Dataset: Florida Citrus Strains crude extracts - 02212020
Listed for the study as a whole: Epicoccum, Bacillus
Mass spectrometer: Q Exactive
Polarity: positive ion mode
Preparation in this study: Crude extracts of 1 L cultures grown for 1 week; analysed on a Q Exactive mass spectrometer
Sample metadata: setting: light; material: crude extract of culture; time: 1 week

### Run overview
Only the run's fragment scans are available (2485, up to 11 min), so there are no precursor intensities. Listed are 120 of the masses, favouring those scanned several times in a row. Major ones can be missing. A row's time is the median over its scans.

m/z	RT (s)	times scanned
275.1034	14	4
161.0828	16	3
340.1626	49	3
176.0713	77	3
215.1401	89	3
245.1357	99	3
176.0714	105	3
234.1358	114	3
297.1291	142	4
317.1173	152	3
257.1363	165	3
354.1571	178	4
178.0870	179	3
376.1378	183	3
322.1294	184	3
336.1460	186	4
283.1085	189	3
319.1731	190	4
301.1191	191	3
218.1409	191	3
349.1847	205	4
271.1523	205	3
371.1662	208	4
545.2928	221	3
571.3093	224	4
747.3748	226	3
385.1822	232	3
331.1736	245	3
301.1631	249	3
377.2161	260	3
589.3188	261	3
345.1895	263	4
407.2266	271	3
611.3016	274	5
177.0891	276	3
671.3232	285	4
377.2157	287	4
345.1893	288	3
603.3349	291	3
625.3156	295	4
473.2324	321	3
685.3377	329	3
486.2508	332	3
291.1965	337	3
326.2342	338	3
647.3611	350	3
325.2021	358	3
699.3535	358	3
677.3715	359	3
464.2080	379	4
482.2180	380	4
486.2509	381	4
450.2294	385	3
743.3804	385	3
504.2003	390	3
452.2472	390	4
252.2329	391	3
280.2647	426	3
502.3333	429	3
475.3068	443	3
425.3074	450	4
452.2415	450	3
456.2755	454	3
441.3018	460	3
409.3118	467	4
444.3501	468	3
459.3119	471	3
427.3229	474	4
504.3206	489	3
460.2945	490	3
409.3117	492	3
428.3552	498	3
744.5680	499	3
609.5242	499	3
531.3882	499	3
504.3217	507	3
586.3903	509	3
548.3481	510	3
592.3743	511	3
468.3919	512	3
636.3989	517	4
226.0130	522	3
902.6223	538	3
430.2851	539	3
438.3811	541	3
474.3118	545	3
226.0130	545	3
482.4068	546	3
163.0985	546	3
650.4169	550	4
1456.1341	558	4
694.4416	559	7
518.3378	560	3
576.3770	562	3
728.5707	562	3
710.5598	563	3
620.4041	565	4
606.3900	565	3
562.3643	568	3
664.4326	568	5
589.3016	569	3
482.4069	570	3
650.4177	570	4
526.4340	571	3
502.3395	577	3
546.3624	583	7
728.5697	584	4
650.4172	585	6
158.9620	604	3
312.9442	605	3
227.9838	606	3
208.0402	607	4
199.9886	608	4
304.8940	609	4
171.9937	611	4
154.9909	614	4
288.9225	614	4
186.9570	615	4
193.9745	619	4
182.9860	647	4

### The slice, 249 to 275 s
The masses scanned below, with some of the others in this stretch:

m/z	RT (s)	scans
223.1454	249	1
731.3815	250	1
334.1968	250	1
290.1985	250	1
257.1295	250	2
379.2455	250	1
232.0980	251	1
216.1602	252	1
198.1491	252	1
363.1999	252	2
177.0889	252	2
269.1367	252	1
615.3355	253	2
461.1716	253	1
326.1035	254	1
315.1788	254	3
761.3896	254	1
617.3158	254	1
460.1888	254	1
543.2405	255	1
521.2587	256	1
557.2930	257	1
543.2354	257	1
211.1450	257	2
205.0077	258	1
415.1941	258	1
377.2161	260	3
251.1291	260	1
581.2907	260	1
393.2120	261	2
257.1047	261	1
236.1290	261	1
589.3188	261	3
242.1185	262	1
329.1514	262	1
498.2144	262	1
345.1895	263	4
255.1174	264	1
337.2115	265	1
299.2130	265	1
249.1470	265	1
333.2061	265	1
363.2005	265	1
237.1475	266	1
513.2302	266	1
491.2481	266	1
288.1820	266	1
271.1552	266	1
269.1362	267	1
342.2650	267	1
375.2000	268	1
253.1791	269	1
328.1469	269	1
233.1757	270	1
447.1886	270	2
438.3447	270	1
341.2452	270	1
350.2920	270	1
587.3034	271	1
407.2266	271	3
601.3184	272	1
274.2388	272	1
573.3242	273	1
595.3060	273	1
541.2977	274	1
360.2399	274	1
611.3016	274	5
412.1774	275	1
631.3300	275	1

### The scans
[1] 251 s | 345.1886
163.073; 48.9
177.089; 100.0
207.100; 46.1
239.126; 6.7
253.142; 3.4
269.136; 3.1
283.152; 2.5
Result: Best ion formula, uncertain: C13H25N6O5+. Another ion of the same compound would help confirm this.
Peaks: m/z 239.126 C9H15N6O2+ (loss of C4H10O3); m/z 207.100 C7H15N2O5+ (loss of C6H10N4)

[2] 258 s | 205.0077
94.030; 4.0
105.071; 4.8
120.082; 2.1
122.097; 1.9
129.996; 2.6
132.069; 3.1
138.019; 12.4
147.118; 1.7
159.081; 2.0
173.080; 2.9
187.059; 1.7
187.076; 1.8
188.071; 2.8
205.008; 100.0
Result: No formula scored well. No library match.

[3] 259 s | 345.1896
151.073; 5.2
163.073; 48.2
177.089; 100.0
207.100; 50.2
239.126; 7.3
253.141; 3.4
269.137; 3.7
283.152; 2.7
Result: Best ion formula, uncertain: C13H25N6O5+. Another ion of the same compound would help confirm this.
Peaks: m/z 239.126 C9H15N6O2+ (loss of C4H10O3); m/z 207.100 C7H15N2O5+ (loss of C6H10N4); m/z 177.089 C7H9N6+; m/z 163.073 C6H7N6+

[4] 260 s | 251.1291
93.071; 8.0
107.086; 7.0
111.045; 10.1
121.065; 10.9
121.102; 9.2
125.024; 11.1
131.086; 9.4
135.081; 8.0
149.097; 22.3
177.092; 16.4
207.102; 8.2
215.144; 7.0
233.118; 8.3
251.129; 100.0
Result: Likely formula C14H18O4 ([M+H]+, ion C14H19O4+).
Peaks: m/z 251.129 C14H19O4+ (precursor); m/z 233.118 C14H17O3+ (loss of H2O); m/z 207.102 C12H15O3+ (loss of C2H4O); m/z 177.092 C11H13O2+ (loss of C3H6O2); m/z 149.097 C10H13O+ (loss of C4H6O3); m/z 135.081 C9H11O+ (loss of C5H8O3); m/z 131.086 C10H11+ (loss of C4H8O4); m/z 125.024 C6H5O3+ (loss of C8H14O); m/z 121.102 C9H13+ (loss of C5H6O4); m/z 121.065 C8H9O+ (loss of C6H10O3); m/z 111.045 C6H7O2+ (loss of C8H12O2); m/z 107.086 C8H11+ (loss of C6H8O4); m/z 93.071 C7H9+ (loss of C7H10O4)

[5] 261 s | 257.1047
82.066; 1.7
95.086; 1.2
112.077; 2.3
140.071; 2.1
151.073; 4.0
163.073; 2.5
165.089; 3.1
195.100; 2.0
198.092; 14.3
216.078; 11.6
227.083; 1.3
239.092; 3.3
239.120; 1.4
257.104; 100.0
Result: Small ions: 140.071 C7H10NO2+, 112.077 C6H10NO+, 95.086 C7H11+, 82.066 C5H8N+. Candidate ion formulas, none certain: C13H13N4O2+, score 0.17. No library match.

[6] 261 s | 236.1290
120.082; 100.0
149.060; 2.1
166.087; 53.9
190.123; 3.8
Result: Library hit: Phe-C4:0; C13H17NO3; [M+H]+; CCCC(=O)NC(Cc1ccccc1)C(=O)O.
Peaks: m/z 190.123 C12H16NO+ (loss of CH2O2); m/z 166.087 C9H12NO2+ (loss of C4H6O); m/z 149.060 C9H9O2+ (loss of C4H9NO); m/z 120.082 C8H10N+ phenylalanine immonium

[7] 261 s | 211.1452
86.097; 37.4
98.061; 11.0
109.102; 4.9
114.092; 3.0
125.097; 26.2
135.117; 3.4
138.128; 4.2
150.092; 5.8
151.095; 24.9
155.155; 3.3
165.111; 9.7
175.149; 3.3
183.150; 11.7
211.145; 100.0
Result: Best ion formula, uncertain: C11H19N2O2+. Likely class: Carboxylic acids and derivatives.
Peaks: m/z 211.145 C11H19N2O2+ (precursor); m/z 183.150 C10H19N2O+ (loss of CO); m/z 155.155 C9H19N2+ (loss of C2O2); m/z 150.092 C9H12NO+ (loss of C2H7NO); m/z 138.128 C9H16N+ (loss of C2H3NO2); m/z 135.117 C10H15+ (loss of CH4N2O2); m/z 125.097 C8H13O+ (loss of C3H6N2O); m/z 114.092 C6H12NO+ (loss of C5H7NO); m/z 109.102 C8H13+ (loss of C3H6N2O2); m/z 98.061 C5H8NO+ (loss of C6H11NO); m/z 86.097 C5H12N+ (loss of C6H7NO2)
Ranked candidates for C11H18N2O2 [M+H]+: 0.09 Cyclo(proline-leucine), CC(C)CC1NC(=O)C2CCCN2C1=O; 0.03 CCCCC1NC(=O)C2CCCN2C1=O; 0.88 other

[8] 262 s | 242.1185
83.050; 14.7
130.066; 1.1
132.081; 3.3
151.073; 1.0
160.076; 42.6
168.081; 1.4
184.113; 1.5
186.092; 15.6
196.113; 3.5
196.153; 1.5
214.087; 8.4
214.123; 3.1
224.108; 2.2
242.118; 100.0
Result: The ion is C15H16NO2+.
Peaks: m/z 242.118 C15H16NO2+ (precursor); m/z 224.108 C15H14NO+ (loss of H2O); m/z 214.087 C13H12NO2+ (loss of C2H4); m/z 196.113 C14H14N+ (loss of CH2O2); m/z 186.092 C12H12NO+ (loss of C3H4O); m/z 160.076 C10H10NO+ (loss of C5H6O); m/z 132.081 C9H10N+ (loss of C6H6O2); m/z 83.050 C5H7O+ (loss of C10H9NO)

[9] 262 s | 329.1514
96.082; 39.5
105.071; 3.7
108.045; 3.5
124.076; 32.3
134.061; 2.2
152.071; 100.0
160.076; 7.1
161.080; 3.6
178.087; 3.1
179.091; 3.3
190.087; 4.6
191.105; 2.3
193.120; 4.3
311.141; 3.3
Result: Candidate ion formulas, none certain: C18H21N2O4+, score 0.70. If right, neutral C18H20N2O4, [M+H]+. If C18H21N2O4+: peaks explained: 190.087 C11H12NO2+, 160.076 C10H10NO+, 152.071 C8H10NO2+, 124.076 C7H10NO+, 96.082 C6H10N+. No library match.

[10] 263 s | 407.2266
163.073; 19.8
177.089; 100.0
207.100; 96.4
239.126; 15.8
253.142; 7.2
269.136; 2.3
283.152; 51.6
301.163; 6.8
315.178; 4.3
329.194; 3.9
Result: Likely formula C15H30N6O7 ([M+H]+, ion C15H31N6O7+).
Peaks: m/z 315.178 C12H23N6O4+ (loss of C3H8O3); m/z 301.163 C11H21N6O4+ (loss of C4H10O3); m/z 283.152 C10H23N2O7+ (loss of C5H8N4); m/z 253.142 C9H21N2O6+ (loss of C6H10N4O); m/z 239.126 C8H19N2O6+ (loss of C7H12N4O); m/z 207.100 C8H11N6O+; m/z 177.089 C7H9N6+; m/z 163.073 C6H7N6+
Ranked candidates for C15H30N6O7 [M+H]+: 0.49 COCOCN(COC)c1nc(N(CO)COC)nc(N(COC)COC)n1; 0.51 other

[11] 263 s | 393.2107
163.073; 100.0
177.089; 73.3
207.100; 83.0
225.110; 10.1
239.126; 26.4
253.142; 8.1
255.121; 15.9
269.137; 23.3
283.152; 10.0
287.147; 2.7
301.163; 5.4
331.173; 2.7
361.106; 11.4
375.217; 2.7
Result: Tentatively COCOCN(CO)c1nc(N(CO)COC)nc(N(COC)COC)n1 or a related isomer (C14H28N6O7, [M+H]+).
Peaks: m/z 301.163 C11H21N6O4+ (loss of C3H8O3); m/z 269.137 C9H21N2O7+ (loss of C5H8N4); m/z 255.121 C8H19N2O7+ (loss of C6H10N4); m/z 253.142 C9H21N2O6+ (loss of C5H8N4O); m/z 239.126 C8H19N2O6+ (loss of C6H10N4O); m/z 225.110 C7H17N2O6+ (loss of C7H12N4O); m/z 207.100 C8H11N6O+; m/z 177.089 C7H9N6+; m/z 163.073 C6H7N6+
Ranked candidates for C14H28N6O7 [M+H]+: 0.18 COCOCN(CO)c1nc(N(CO)COC)nc(N(COC)COC)n1; 0.82 other

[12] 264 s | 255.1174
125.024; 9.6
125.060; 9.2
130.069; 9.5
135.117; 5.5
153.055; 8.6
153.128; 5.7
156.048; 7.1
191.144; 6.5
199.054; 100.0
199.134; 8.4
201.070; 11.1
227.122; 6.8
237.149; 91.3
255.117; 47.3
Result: The ion is C12H19N2O2S+. This scan alone may not settle the call.
Peaks: m/z 255.117 C12H19N2O2S+ (precursor); m/z 227.122 C11H19N2OS+ (loss of CO); m/z 201.070 C8H13N2O2S+ (loss of C4H6); m/z 199.054 C8H11N2O2S+ (loss of C4H8); m/z 156.048 C7H10NOS+ (loss of C5H9NO); m/z 153.128 C10H17O+ (loss of C2H2N2OS); m/z 135.117 C10H15+ (loss of C2H4N2O2S); m/z 130.069 C6H12NS+ (loss of C6H7NO2); m/z 125.060 C7H9O2+ (loss of C5H10N2S)

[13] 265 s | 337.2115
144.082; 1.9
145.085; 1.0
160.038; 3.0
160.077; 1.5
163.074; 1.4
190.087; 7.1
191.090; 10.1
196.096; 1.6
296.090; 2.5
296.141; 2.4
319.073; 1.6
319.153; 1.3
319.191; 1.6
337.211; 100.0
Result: No formula scored well. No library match.

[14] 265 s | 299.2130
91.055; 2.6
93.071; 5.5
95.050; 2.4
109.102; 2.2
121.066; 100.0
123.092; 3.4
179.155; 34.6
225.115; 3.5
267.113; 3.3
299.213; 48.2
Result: The ion is C19H27N2O+.
Peaks: m/z 299.213 C19H27N2O+ (precursor); m/z 179.155 C11H19N2+ (loss of C8H8O); m/z 121.066 C8H9O+ (loss of C11H18N2); m/z 93.071 C7H9+

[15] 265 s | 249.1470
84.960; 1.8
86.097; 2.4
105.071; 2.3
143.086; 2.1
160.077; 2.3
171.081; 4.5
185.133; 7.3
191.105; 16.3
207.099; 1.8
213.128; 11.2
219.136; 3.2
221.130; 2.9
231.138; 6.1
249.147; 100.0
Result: Precursor loses CH2O to 219.136, C3H6 to 207.099. Small ions: 143.086 C11H11+, 86.097 C5H12N+. No formula scored well. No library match.

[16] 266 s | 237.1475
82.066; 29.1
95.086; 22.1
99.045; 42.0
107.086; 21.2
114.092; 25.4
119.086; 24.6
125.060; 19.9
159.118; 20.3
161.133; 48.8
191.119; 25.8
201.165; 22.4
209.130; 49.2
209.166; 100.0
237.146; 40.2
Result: Best ion formula, uncertain: C12H22NaO3+. The call may need more than this one scan.

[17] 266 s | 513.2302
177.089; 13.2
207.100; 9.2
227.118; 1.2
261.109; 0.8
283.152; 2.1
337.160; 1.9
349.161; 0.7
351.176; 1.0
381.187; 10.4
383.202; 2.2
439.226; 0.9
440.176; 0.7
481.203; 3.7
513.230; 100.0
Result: Precursor loses CH4O to 481.203, C5H8O4 to 381.187. No formula scored well. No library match.

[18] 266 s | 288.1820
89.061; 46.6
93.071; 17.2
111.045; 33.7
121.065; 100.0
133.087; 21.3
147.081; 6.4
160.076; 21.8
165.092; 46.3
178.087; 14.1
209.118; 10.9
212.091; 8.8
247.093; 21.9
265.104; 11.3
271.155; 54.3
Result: [M+NH4]+ of C14H22O5, probably 2-[2-[2-(2-phenoxyethoxy)ethoxy]ethoxy]ethanol, OCCOCCOCCOCCOc1ccccc1. Likely class: Phenol ethers.
Peaks: m/z 271.155 C14H23O5+ (loss of NH3); m/z 209.118 C12H17O3+; m/z 147.081 C10H11O+; m/z 133.087 C6H13O3+ (loss of C8H13NO2); m/z 121.065 C8H9O+; m/z 111.045 C6H7O2+ (loss of C8H19NO3); m/z 93.071 C7H9+ (loss of C7H17NO5); m/z 89.061 C4H9O2+ (loss of C10H17NO3)
Ranked candidates for C14H22O5 [M+NH4]+: 0.72 2-[2-[2-(2-phenoxyethoxy)ethoxy]ethoxy]ethanol, OCCOCCOCCOCCOc1ccccc1; 0.28 other

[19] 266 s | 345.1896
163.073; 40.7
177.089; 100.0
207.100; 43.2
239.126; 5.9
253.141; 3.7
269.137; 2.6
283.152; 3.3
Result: Best ion formula, uncertain: C13H25N6O5+. Another ion of the same compound would help confirm this.
Peaks: m/z 239.126 C9H15N6O2+ (loss of C4H10O3); m/z 207.100 C7H15N2O5+ (loss of C6H10N4)

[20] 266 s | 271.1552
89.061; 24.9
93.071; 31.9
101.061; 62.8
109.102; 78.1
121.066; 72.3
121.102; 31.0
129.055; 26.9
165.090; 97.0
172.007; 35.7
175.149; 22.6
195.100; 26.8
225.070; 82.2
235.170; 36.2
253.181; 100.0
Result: Elutes with scan 18, and the two masses fit one molecule, C14H22O5, as [M+NH4]+ there and [M+H]+ here. That would make the ion C14H23O5+.
Peaks: m/z 175.149 C13H19+ (loss of CH4O5); m/z 129.055 C6H9O3+ (loss of C8H14O2); m/z 121.102 C9H13+ (loss of C5H10O5); m/z 121.066 C8H9O+ (loss of C6H14O4); m/z 109.102 C8H13+ (loss of C6H10O5); m/z 101.061 C5H9O2+ (loss of C9H14O3); m/z 93.071 C7H9+ (loss of C7H14O5); m/z 89.061 C4H9O2+ (loss of C10H14O3)

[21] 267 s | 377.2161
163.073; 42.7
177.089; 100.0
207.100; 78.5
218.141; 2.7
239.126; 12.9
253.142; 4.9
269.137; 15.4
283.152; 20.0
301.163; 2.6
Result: C14H28N6O6, [M+H]+, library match (level 2). SMILES COCN(CO)c1nc(N(COC)COC)nc(N(COC)COC)n1.
Peaks: m/z 301.163 C11H21N6O4+ (loss of C3H8O2); m/z 283.152 C11H19N6O3+; m/z 253.142 C9H21N2O6+ (loss of C5H8N4); m/z 239.126 C8H19N2O6+ (loss of C6H10N4); m/z 177.089 C7H9N6+; m/z 163.073 C6H7N6+

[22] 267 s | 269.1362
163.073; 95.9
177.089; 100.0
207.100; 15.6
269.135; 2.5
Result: No formula scored well. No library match.

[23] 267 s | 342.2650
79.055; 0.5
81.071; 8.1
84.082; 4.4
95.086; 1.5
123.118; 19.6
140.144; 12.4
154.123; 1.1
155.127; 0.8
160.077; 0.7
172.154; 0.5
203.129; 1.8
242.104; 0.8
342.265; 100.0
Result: The ion is C19H36NO4+. Likely class: Fatty Acyls.
Peaks: m/z 342.265 C19H36NO4+ (precursor); m/z 203.129 C10H19O4+ (loss of C9H17N); m/z 154.123 C9H16NO+ (loss of C10H20O3); m/z 140.144 C9H18N+; m/z 123.118 C9H15+; m/z 95.086 C7H11+; m/z 84.082 C5H10N+; m/z 81.071 C6H9+

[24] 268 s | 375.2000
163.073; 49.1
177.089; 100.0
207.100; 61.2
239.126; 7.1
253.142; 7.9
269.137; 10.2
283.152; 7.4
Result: Likely formula C14H26N6O6 ([M+H]+, ion C14H27N6O6+).
Peaks: m/z 283.152 C11H19N6O3+ (loss of C3H8O3); m/z 269.137 C10H17N6O3+ (loss of C4H10O3); m/z 177.089 C7H9N6+; m/z 163.073 C6H7N6+
Ranked candidates for C14H26N6O6 [M+H]+: 0.12 COCN(CO)c1nc(N(COC)COC)nc(N(COC)C(C)=O)n1; 0.06 COCN(C=O)c1nc(N(COC)COC)nc(N(COC)COC)n1; 0.82 other

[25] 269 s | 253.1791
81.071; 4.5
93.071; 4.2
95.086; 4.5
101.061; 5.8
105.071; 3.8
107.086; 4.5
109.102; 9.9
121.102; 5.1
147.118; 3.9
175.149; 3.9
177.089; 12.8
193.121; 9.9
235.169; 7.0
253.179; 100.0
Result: Precursor loses H2O to 235.169. Small ions: 147.118 C11H15+, 121.102 C9H13+, 109.102 C8H13+, 107.086 C8H11+, 105.071 C8H9+, 101.061 C5H9O2+, 95.086 C7H11+, 93.071 C7H9+, 81.071 C6H9+. No formula scored well. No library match.

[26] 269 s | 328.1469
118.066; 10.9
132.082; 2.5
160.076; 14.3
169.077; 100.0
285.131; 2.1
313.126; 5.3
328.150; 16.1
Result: Small ions: 118.066 C8H8N+. Candidate ion formulas, none certain: C18H19FN3O2+, score 0.23; C21H18N3O+, score 0.12. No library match.

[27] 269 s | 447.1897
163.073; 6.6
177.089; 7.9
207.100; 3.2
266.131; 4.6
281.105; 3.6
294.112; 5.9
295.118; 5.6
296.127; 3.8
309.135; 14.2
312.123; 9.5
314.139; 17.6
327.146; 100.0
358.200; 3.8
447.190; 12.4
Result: No formula scored well. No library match.

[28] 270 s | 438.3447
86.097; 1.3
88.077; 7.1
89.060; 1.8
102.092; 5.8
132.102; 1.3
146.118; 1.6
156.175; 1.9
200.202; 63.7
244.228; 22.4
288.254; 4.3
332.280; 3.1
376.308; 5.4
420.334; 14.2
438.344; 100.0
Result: C22H48NO7+ fits the precursor's mass; [M+H]+ of C22H47NO7. Structure not assigned.
Peaks: m/z 438.344 C22H48NO7+ (precursor); m/z 420.334 C22H46NO6+ (loss of H2O); m/z 376.308 C20H42NO5+ (loss of C2H6O2); m/z 332.280 C18H38NO4+ (loss of C4H10O3); m/z 288.254 C16H34NO3+ (loss of C6H14O4); m/z 244.228 C14H30NO2+ (loss of C8H18O5); m/z 200.202 C12H26NO+; m/z 102.092 C5H12NO+; m/z 88.077 C4H10NO+

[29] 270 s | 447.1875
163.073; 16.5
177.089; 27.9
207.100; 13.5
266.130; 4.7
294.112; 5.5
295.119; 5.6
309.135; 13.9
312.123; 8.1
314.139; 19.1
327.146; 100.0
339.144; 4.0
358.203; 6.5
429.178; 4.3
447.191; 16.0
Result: Candidate ion formulas, none certain: C19H28N4NaO7+, score 0.11. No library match.

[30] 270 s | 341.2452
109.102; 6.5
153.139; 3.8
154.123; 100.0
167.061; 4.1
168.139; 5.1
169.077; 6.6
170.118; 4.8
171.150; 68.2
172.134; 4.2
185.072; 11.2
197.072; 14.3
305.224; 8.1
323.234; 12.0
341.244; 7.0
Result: Likely formula C18H32N2O4 ([M+H]+, ion C18H33N2O4+).
Peaks: m/z 341.244 C18H33N2O4+ (precursor); m/z 323.234 C18H31N2O3+ (loss of H2O); m/z 305.224 C18H29N2O2+ (loss of 2 H2O); m/z 172.134 C9H18NO2+ (loss of C9H15NO2); m/z 171.150 C9H19N2O+ (loss of C9H14O3); m/z 170.118 C9H16NO2+ (loss of C9H17NO2); m/z 169.077 C11H9N2+; m/z 168.139 C10H18NO+ (loss of C8H15NO3); m/z 154.123 C9H16NO+ (loss of C9H17NO3); m/z 109.102 C8H13+

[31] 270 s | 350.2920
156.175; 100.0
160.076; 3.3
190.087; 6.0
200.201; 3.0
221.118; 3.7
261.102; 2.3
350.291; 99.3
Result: Small ions: 156.175 C10H22N+. Candidate ion formulas, none certain: C18H40NO5+, score 0.76. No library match.

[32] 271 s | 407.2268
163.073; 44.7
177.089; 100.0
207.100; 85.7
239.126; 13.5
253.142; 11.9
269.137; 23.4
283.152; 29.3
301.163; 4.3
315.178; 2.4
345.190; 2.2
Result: Likely formula C15H30N6O7 ([M+H]+, ion C15H31N6O7+).
Peaks: m/z 301.163 C11H21N6O4+ (loss of C4H10O3); m/z 283.152 C10H23N2O7+ (loss of C5H8N4); m/z 269.137 C9H21N2O7+ (loss of C6H10N4); m/z 253.142 C9H21N2O6+ (loss of C6H10N4O); m/z 239.126 C8H19N2O6+ (loss of C7H12N4O); m/z 207.100 C8H11N6O+; m/z 177.089 C7H9N6+; m/z 163.073 C6H7N6+
Ranked candidates for C15H30N6O7 [M+H]+: 0.49 COCOCN(COC)c1nc(N(CO)COC)nc(N(COC)COC)n1; 0.51 other

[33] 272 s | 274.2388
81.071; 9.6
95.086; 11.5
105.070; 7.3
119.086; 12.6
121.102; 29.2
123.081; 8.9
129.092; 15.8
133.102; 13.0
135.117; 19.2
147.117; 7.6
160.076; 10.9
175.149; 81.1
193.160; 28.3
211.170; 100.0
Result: Likely formula C15H28O3 ([M+NH4]+, ion C15H32NO3+).
Peaks: m/z 211.170 C13H23O2+; m/z 193.160 C13H21O+; m/z 175.149 C13H19+; m/z 147.117 C11H15+; m/z 135.117 C10H15+; m/z 133.102 C10H13+; m/z 129.092 C7H13O2+ (loss of C8H19NO); m/z 123.081 C8H11O+; m/z 121.102 C9H13+; m/z 119.086 C9H11+; m/z 105.070 C8H9+; m/z 95.086 C7H11+; m/z 81.071 C6H9+

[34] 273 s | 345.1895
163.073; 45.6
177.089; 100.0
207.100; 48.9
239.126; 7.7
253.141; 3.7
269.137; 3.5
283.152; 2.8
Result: Best ion formula, uncertain: C13H25N6O5+. Another ion of the same compound would help confirm this.
Peaks: m/z 239.126 C9H15N6O2+ (loss of C4H10O3); m/z 207.100 C7H15N2O5+ (loss of C6H10N4); m/z 177.089 C7H9N6+; m/z 163.073 C6H7N6+

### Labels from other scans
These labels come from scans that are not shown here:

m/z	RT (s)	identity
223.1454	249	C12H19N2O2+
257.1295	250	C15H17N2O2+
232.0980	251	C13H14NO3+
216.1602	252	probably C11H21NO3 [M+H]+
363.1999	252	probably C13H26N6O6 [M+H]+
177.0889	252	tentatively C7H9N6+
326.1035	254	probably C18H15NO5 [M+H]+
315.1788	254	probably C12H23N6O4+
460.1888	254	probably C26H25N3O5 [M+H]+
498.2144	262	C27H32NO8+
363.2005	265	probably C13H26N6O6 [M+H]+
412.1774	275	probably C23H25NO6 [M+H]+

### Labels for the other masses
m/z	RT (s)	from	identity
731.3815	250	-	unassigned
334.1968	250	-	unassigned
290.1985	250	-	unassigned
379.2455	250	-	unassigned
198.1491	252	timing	probably [M+H-H2O]+ of the molecule that gives 216.1602 (C11H21NO3)
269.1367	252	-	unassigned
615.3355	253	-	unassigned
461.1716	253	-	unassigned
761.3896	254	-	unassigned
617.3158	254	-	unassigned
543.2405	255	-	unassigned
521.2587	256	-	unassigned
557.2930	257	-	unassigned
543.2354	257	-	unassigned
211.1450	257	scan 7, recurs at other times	tentatively C11H19N2O2+ (perhaps background, or a peak's tail)
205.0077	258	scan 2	unassigned
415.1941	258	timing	probably [M+Na]+ of the molecule that gives 393.2120 (tentatively COCOCN(CO)c1nc(N(CO)COC)nc(N(COC)COC)n1 or an isomer), usually a lab contaminant
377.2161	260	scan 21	putatively COCN(CO)c1nc(N(COC)COC)nc(N(COC)COC)n1, C14H28N6O6 [M+H]+, usually a lab contaminant
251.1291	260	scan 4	probably C14H18O4 [M+H]+
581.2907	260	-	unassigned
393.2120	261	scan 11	tentatively COCOCN(CO)c1nc(N(CO)COC)nc(N(COC)COC)n1 or an isomer, C14H28N6O7 [M+H]+, usually a lab contaminant
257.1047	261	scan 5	unassigned
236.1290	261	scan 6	putatively Phe-C4:0, C13H17NO3 [M+H]+
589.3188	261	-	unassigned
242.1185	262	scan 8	C15H16NO2+
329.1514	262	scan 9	unassigned
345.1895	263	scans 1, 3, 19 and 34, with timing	probably [M+H-H2O]+ of the molecule that gives 363.2005 (C13H26N6O6)
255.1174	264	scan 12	probably C12H19N2O2S+
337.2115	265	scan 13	unassigned
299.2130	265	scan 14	C19H27N2O+
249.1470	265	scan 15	unassigned
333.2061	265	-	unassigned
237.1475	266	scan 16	tentatively C12H22NaO3+
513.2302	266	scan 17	unassigned
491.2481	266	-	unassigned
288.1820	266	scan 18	likely 2-[2-[2-(2-phenoxyethoxy)ethoxy]ethoxy]ethanol, C14H22O5 [M+NH4]+, usually a lab contaminant
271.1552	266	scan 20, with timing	probably [M+H]+ of the molecule that gives 288.1820 (C14H22O5), usually a lab contaminant
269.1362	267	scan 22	unassigned
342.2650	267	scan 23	C19H36NO4+
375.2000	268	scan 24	probably C14H26N6O6 [M+H]+
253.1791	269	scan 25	unassigned
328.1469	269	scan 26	unassigned
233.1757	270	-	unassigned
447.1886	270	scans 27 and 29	unassigned
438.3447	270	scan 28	probably C22H47NO7 [M+H]+
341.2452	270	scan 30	probably C18H32N2O4 [M+H]+
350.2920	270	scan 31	unassigned
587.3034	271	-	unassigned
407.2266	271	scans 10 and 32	probably C15H30N6O7 [M+H]+
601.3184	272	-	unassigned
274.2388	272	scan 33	probably C15H28O3 [M+NH4]+
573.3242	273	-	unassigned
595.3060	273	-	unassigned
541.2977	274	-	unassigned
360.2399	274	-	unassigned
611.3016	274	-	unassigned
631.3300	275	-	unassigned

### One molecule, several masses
- At 252 s, 2 masses probably come from one molecule, C11H21NO3: 216.1602 [M+H]+ and 198.1491 [M+H-H2O]+.
- At 261 s, 2 masses probably come from one molecule, tentatively COCOCN(CO)c1nc(N(CO)COC)nc(N(COC)COC)n1 or an isomer (C14H28N6O7), usually a lab contaminant: 393.2120 [M+H]+ and 415.1941 [M+Na]+.
- At 265 s, 2 masses probably come from one molecule, C13H26N6O6: 363.2005 [M+H]+ and 345.1895 [M+H-H2O]+.
- At 266 s, 2 masses probably come from one molecule, likely 2-[2-[2-(2-phenoxyethoxy)ethoxy]ethoxy]ethanol (C14H22O5), usually a lab contaminant: 288.1820 [M+NH4]+ and 271.1552 [M+H]+.